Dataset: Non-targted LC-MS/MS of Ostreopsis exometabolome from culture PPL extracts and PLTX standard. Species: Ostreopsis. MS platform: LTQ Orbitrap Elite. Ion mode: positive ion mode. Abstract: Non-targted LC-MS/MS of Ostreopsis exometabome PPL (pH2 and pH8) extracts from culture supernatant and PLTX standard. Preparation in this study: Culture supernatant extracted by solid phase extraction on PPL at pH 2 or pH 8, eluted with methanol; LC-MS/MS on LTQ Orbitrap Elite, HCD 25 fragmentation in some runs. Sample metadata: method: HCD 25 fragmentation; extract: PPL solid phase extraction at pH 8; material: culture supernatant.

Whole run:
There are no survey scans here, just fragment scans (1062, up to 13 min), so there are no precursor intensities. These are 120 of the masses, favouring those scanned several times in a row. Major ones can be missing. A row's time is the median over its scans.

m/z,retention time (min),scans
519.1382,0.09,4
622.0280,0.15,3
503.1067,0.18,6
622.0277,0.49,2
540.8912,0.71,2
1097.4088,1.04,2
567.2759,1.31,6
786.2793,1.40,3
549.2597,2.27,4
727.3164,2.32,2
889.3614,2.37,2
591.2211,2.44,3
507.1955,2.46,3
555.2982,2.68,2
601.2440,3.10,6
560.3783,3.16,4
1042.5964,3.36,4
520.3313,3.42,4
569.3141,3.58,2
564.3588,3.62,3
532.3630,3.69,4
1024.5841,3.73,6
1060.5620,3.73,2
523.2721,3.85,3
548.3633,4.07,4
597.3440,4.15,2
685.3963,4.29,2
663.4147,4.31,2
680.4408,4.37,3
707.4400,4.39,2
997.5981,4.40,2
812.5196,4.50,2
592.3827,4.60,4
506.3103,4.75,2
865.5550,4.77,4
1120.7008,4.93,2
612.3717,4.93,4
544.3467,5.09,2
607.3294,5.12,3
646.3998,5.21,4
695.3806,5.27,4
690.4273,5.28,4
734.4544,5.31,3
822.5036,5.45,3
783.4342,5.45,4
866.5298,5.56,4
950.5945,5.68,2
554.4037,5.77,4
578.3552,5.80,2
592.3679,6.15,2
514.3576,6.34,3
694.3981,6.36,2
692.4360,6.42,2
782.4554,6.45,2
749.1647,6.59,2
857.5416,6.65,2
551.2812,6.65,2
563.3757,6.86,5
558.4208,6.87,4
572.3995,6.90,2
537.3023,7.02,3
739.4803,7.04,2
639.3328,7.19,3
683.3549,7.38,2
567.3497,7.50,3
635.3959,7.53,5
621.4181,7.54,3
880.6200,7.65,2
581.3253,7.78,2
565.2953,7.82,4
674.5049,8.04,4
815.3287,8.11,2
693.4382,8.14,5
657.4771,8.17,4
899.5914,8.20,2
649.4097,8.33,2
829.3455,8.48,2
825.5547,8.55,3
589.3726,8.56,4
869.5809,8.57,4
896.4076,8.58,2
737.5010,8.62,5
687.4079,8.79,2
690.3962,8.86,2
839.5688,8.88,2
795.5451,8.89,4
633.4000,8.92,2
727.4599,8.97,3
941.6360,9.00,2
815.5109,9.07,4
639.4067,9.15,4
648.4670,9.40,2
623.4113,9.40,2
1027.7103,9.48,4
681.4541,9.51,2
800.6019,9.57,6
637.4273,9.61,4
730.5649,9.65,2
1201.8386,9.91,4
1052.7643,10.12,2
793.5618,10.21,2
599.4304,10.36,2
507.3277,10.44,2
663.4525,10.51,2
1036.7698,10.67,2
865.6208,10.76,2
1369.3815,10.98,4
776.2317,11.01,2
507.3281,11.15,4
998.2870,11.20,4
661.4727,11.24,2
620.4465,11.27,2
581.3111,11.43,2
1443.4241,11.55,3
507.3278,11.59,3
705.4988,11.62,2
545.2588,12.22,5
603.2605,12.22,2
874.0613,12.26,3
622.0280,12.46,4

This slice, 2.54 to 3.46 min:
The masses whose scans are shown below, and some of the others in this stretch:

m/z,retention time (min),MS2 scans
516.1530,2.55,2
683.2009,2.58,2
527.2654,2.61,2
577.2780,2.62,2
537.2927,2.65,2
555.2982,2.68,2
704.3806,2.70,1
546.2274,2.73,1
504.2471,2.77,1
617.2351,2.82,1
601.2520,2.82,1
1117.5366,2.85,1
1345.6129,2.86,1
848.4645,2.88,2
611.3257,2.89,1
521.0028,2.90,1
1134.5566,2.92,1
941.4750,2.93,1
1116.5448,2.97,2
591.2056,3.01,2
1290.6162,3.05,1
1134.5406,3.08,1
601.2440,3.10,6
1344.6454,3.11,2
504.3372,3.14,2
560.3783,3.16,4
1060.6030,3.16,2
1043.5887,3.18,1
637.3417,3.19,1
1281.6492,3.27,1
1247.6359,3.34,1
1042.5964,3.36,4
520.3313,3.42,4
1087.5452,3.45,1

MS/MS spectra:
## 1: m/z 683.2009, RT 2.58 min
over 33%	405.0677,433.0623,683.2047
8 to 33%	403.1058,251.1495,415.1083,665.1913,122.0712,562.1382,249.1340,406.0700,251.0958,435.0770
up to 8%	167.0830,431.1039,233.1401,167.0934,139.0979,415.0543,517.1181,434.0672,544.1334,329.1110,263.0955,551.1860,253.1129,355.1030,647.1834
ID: Best formula C33H27FN8O8 as [M+H]+; not identified further.
Peaks: 122.0712 = C6H8N3+; 167.0830 = C5H12FN2O3+; 665.1913 = C33H26FN8O7+ (loss of H2O); 683.2047 = C33H28FN8O8+ (precursor)

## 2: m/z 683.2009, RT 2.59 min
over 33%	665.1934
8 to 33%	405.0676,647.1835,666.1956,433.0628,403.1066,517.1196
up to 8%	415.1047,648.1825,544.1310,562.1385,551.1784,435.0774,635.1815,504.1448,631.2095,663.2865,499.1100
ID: Level 4: C29H35FN4O12S | [M+H]+.
Peaks: 647.1835 = C29H32FN4O10S+ (loss of 2 H2O); 648.1825 = C29H34N3O12S+ (loss of H2FN); 665.1934 = C29H34FN4O11S+ (loss of H2O)

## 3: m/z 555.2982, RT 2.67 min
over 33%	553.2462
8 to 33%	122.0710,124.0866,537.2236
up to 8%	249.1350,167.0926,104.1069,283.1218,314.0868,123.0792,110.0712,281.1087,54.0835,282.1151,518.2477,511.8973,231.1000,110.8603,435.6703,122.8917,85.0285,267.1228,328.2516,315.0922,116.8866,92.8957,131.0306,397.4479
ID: By mass alone: 124.0866 C6H10N3+, 122.0710 C6H8N3+, 104.1069 C5H14NO+.

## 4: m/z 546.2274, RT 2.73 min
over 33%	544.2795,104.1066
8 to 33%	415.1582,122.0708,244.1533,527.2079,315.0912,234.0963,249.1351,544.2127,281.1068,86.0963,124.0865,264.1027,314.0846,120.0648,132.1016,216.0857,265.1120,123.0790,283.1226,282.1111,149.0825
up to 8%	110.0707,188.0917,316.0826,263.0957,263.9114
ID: By mass alone: 124.0865 C6H10N3+, 122.0708 C6H8N3+, 120.0648 C4H10NO3+, 110.0707 C5H8N3+, 104.1066 C5H14NO+, 86.0963 C5H12N+.

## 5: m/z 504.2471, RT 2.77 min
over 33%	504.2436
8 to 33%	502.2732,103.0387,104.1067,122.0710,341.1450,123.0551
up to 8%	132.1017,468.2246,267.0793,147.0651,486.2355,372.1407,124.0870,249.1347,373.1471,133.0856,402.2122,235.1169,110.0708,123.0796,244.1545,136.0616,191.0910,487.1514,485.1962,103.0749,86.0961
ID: Precursor loses H2O to 486.2355, 2 H2O to 468.2246. By mass alone: 132.1017 C6H14NO2+, 123.0551 C6H7N2O+, 122.0710 C6H8N3+, 110.0708 C5H8N3+, 104.1067 C5H14NO+, 103.0387 C4H7O3+, 86.0961 C5H12N+.

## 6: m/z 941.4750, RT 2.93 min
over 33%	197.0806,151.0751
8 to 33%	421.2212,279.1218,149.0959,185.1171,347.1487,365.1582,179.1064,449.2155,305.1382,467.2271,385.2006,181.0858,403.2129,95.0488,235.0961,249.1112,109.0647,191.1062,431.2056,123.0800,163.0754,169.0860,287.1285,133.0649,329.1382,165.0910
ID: By mass alone: 149.0959 C10H13O+, 109.0647 C7H9O+.

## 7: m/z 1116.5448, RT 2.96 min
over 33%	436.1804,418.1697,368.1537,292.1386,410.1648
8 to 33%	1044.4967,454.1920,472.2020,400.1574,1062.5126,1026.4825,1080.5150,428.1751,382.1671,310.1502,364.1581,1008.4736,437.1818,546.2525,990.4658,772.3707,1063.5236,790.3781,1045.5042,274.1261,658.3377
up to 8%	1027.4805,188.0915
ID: Best ion formula, uncertain: C47H78N11O20+. Another ion of the same compound would help confirm this. Estimated probability 0.58.
Peaks: 188.0915 = C8H14NO4+; 274.1261 = C8H16N7O4+; 1027.4805 = C45H71N8O19+ (loss of C2H7N3O); 1045.5042 = C44H73N10O19+ (loss of C3H5NO); 1062.5126 = C47H72N11O17+ (loss of 3 H2O); 1063.5236 = C45H77N9O20+•; 1080.5150 = C47H74N11O18+ (loss of 2 H2O)

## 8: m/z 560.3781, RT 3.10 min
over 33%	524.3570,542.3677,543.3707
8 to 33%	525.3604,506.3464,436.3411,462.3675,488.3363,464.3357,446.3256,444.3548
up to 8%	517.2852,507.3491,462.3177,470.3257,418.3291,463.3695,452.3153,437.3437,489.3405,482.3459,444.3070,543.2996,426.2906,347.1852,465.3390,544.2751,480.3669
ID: C29H54NO9+; most likely C29H53NO9 as [M+H]+. No structure assigned. Estimated probability 0.87.
Peaks: 418.3291 = C26H44NO3+; 436.3411 = C26H46NO4+; 446.3256 = C27H44NO4+; 464.3357 = C27H46NO5+; 470.3257 = C29H44NO4+; 482.3459 = C27H48NO6+ (loss of C2H6O3); 488.3363 = C29H46NO5+; 506.3464 = C29H48NO6+ (loss of 3 H2O); 524.3570 = C29H50NO7+ (loss of 2 H2O); 542.3677 = C29H52NO8+ (loss of H2O)

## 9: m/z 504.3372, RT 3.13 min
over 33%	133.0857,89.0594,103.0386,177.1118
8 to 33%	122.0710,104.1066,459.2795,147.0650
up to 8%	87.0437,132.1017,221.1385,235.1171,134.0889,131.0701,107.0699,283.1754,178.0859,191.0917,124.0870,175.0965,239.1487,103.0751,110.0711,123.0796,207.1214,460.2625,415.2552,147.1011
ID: C22H50NO11+; most likely C22H46O11 as [M+NH4]+. No structure assigned. Estimated probability 0.73.
Peaks: 87.0437 = C4H7O2+; 89.0594 = C4H9O2+; 103.0386 = C4H7O3+; 107.0699 = C4H11O3+; 131.0701 = C6H11O3+; 147.0650 = C6H11O4+; 177.1118 = C8H17O4+; 178.0859 = C10H12NO2+; 191.0917 = C8H15O5+; 221.1385 = C10H21O5+; 235.1171 = C10H19O6+; 283.1754 = C12H27O7+; 459.2795 = C20H43O11+ (loss of C2H7N)

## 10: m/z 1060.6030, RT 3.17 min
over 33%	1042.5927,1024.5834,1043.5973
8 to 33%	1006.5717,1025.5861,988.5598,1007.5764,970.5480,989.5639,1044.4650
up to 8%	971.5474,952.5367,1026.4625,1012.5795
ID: Precursor loses H2O to 1042.5927, 2 H2O to 1024.5834, 3 H2O to 1006.5717.

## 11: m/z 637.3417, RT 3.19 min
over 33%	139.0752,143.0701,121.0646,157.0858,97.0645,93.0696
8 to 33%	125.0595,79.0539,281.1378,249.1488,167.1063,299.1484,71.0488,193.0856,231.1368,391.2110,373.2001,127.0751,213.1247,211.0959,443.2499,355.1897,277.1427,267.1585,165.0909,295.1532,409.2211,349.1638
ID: By mass alone: 157.0858 C8H13O3+, 143.0701 C7H11O3+, 127.0751 C7H11O2+, 125.0595 C7H9O2+, 121.0646 C8H9O+, 93.0696 C7H9+, 79.0539 C6H7+. Ranked ion formulas (unconfirmed): C34H55O7P2+ 0.41.

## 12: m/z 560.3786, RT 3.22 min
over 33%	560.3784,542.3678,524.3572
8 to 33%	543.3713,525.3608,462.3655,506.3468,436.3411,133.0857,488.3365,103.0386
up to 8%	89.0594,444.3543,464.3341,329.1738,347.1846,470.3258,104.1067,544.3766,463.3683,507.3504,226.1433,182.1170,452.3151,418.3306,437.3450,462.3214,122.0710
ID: C29H54NO9+; most likely C29H53NO9 as [M+H]+. No structure assigned. Estimated probability 0.87.
Peaks: 89.0594 = C4H9O2+; 103.0386 = C4H7O3+; 104.1067 = C5H14NO+; 182.1170 = C10H16NO2+; 226.1433 = C12H20NO3+; 418.3306 = C26H44NO3+; 436.3411 = C26H46NO4+; 462.3214 = C27H44NO5+; 470.3258 = C29H44NO4+; 488.3365 = C29H46NO5+; 506.3468 = C29H48NO6+ (loss of 3 H2O); 524.3572 = C29H50NO7+ (loss of 2 H2O); 542.3678 = C29H52NO8+ (loss of H2O); 560.3784 = C29H54NO9+ (precursor)

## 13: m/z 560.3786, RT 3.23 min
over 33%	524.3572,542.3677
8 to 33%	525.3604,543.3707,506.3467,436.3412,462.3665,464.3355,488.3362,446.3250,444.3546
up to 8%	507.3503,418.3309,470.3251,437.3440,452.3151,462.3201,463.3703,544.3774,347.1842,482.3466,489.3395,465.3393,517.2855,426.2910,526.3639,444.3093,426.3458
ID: C29H54NO9+; most likely C29H53NO9 as [M+H]+. No structure assigned. Estimated probability 0.87.
Peaks: 418.3309 = C26H44NO3+; 436.3412 = C26H46NO4+; 446.3250 = C27H44NO4+; 462.3201 = C27H44NO5+; 464.3355 = C27H46NO5+; 470.3251 = C29H44NO4+; 488.3362 = C29H46NO5+; 506.3467 = C29H48NO6+ (loss of 3 H2O); 524.3572 = C29H50NO7+ (loss of 2 H2O); 542.3677 = C29H52NO8+ (loss of H2O)

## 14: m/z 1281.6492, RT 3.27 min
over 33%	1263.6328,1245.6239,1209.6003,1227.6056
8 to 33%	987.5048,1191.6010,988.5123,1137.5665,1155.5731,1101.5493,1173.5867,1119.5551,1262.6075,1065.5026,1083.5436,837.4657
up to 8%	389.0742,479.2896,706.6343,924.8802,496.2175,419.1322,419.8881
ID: Best ion formula, uncertain: C56H93N14O18S+. Estimated probability 0.63.
Peaks: 1227.6056 = C52H87N14O18S+ (loss of C4H6); 1245.6239 = C56H89N14O16S+ (loss of 2 H2O); 1263.6328 = C56H91N14O17S+ (loss of H2O)
Ranked candidates for C56H92N14O18S [M+H]+: Imacidin C, CC(C)CCCCCCCC(O)CC(=O)NC(CS(=O)(=O)O)C(=O)NC(CC(C)C)C(=O)NCCCC(=O)NC(Cc1cnc[nH]1)C(=O)NC(C)C(=O)NC(C(=O)NC1C(O)=NC(Cc2cnc[nH]2)C(O)=NC(C)C(O)=NC(C(C)O)C(=O)OC1C)C(C)O, p=17%; CC(C)CCCCCCCC(O)CC(=O)NC(CS(=O)(=O)O)C(=O)NC(CC(C)C)C(=O)NCCCC(=O)NC(Cc1cnc[nH]1)C(=O)NC(C)C(=O)NC1C(=O)NC(C(C)O)C(=O)NC(Cc2cnc[nH]2)C(=O)NC(C)C(=O)NC(C(C)O)C(=O)OC1C, p=13%; other, p=70%

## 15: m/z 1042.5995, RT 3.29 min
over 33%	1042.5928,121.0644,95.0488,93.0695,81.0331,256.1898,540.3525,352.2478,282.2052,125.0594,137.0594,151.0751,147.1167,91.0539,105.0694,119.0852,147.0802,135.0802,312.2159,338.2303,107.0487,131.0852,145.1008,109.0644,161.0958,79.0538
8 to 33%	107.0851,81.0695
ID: Best ion formula, uncertain: C53H88NO19+. Estimated probability 0.86.
Peaks: 79.0538 = C6H7+; 81.0331 = C5H5O+; 81.0695 = C6H9+; 91.0539 = C7H7+; 93.0695 = C7H9+; 95.0488 = C6H7O+; 105.0694 = C8H9+; 107.0487 = C7H7O+; 107.0851 = C8H11+; 109.0644 = C7H9O+; 119.0852 = C9H11+; 121.0644 = C8H9O+; 125.0594 = C7H9O2+; 131.0852 = C10H11+; 135.0802 = C9H11O+; 137.0594 = C8H9O2+; 145.1008 = C11H13+; 147.0802 = C10H11O+; 147.1167 = C11H15+; 151.0751 = C9H11O2+; 161.0958 = C11H13O+; 256.1898 = C14H26NO3+; 282.2052 = C16H28NO3+; 312.2159 = C17H30NO4+; 338.2303 = C19H32NO4+; 352.2478 = C20H34NO4+; 1042.5928 = C53H88NO19+ (precursor)

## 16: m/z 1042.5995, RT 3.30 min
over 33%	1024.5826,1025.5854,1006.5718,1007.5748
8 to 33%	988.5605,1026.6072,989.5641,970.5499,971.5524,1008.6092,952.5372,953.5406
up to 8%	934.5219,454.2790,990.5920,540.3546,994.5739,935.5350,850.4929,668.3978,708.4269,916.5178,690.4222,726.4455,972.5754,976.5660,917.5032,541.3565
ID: Best ion formula, uncertain: C53H88NO19+. A better scan would help confirm this. Estimated probability 0.84.
Peaks: 454.2790 = C24H40NO7+; 668.3978 = C35H58NO11+; 850.4929 = C45H72NO14+; 935.5350 = C50H79O16+; 953.5406 = C50H81O17+ (loss of C3H7NO2); 970.5499 = C53H80NO15+; 971.5524 = C50H83O18+ (loss of C3H5NO); 988.5605 = C53H82NO16+ (loss of 3 H2O); 989.5641 = C50H85O19+ (loss of C3H3N); 994.5739 = C52H84NO17+ (loss of CH4O2); 1006.5718 = C53H84NO17+ (loss of 2 H2O); 1007.5748 = C53H85NO17+•; 1024.5826 = C53H86NO18+ (loss of H2O); 1025.5854 = C53H87NO18+•

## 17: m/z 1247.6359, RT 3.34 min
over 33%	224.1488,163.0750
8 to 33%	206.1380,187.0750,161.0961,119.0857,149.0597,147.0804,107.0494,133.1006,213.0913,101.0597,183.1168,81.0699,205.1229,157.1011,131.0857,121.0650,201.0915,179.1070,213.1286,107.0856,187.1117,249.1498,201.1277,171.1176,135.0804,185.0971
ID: By mass alone: 157.1011 C12H13+, 135.0804 C9H11O+, 131.0857 C10H11+, 121.0650 C8H9O+, 119.0857 C9H11+, 107.0856 C8H11+, 107.0494 C7H7O+, 101.0597 C5H9O2+, 81.0699 C6H9+.

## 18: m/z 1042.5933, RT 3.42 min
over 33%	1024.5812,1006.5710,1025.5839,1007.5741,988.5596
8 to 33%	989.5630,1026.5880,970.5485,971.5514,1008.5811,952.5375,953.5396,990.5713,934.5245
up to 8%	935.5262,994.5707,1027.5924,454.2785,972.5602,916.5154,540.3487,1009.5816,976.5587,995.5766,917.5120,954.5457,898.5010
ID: Best ion formula, uncertain: C53H88NO19+. A better scan would help confirm this. Estimated probability 0.85.
Peaks: 454.2785 = C24H40NO7+; 952.5375 = C53H78NO14+; 970.5485 = C53H80NO15+; 971.5514 = C50H83O18+ (loss of C3H5NO); 988.5596 = C53H82NO16+ (loss of 3 H2O); 989.5630 = C50H85O19+ (loss of C3H3N); 994.5707 = C52H84NO17+ (loss of CH4O2); 1006.5710 = C53H84NO17+ (loss of 2 H2O); 1024.5812 = C53H86NO18+ (loss of H2O)

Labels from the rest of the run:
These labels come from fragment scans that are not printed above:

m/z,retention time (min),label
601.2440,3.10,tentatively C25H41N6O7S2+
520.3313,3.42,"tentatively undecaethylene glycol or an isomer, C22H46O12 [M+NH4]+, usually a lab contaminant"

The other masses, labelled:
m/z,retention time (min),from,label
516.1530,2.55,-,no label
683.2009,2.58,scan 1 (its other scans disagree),probably C33H27FN8O8 [M+H]+
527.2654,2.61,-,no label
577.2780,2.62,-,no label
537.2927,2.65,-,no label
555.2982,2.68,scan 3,no label
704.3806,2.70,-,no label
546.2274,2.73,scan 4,no label
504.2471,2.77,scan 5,no label
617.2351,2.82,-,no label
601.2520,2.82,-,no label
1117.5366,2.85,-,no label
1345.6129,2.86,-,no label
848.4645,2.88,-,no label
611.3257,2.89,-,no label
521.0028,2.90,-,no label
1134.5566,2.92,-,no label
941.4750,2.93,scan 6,no label
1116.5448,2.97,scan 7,tentatively C47H78N11O20+
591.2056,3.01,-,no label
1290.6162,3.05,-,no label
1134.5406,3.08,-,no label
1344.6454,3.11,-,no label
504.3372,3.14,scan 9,"probably C22H46O11 [M+NH4]+, in a PEG-type series, so probably a contaminant"
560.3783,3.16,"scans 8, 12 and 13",probably C29H53NO9 [M+H]+
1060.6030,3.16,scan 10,no label
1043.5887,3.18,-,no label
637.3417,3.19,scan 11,no label
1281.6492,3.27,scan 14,tentatively C56H93N14O18S+
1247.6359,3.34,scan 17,no label
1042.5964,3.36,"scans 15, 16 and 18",tentatively C53H88NO19+
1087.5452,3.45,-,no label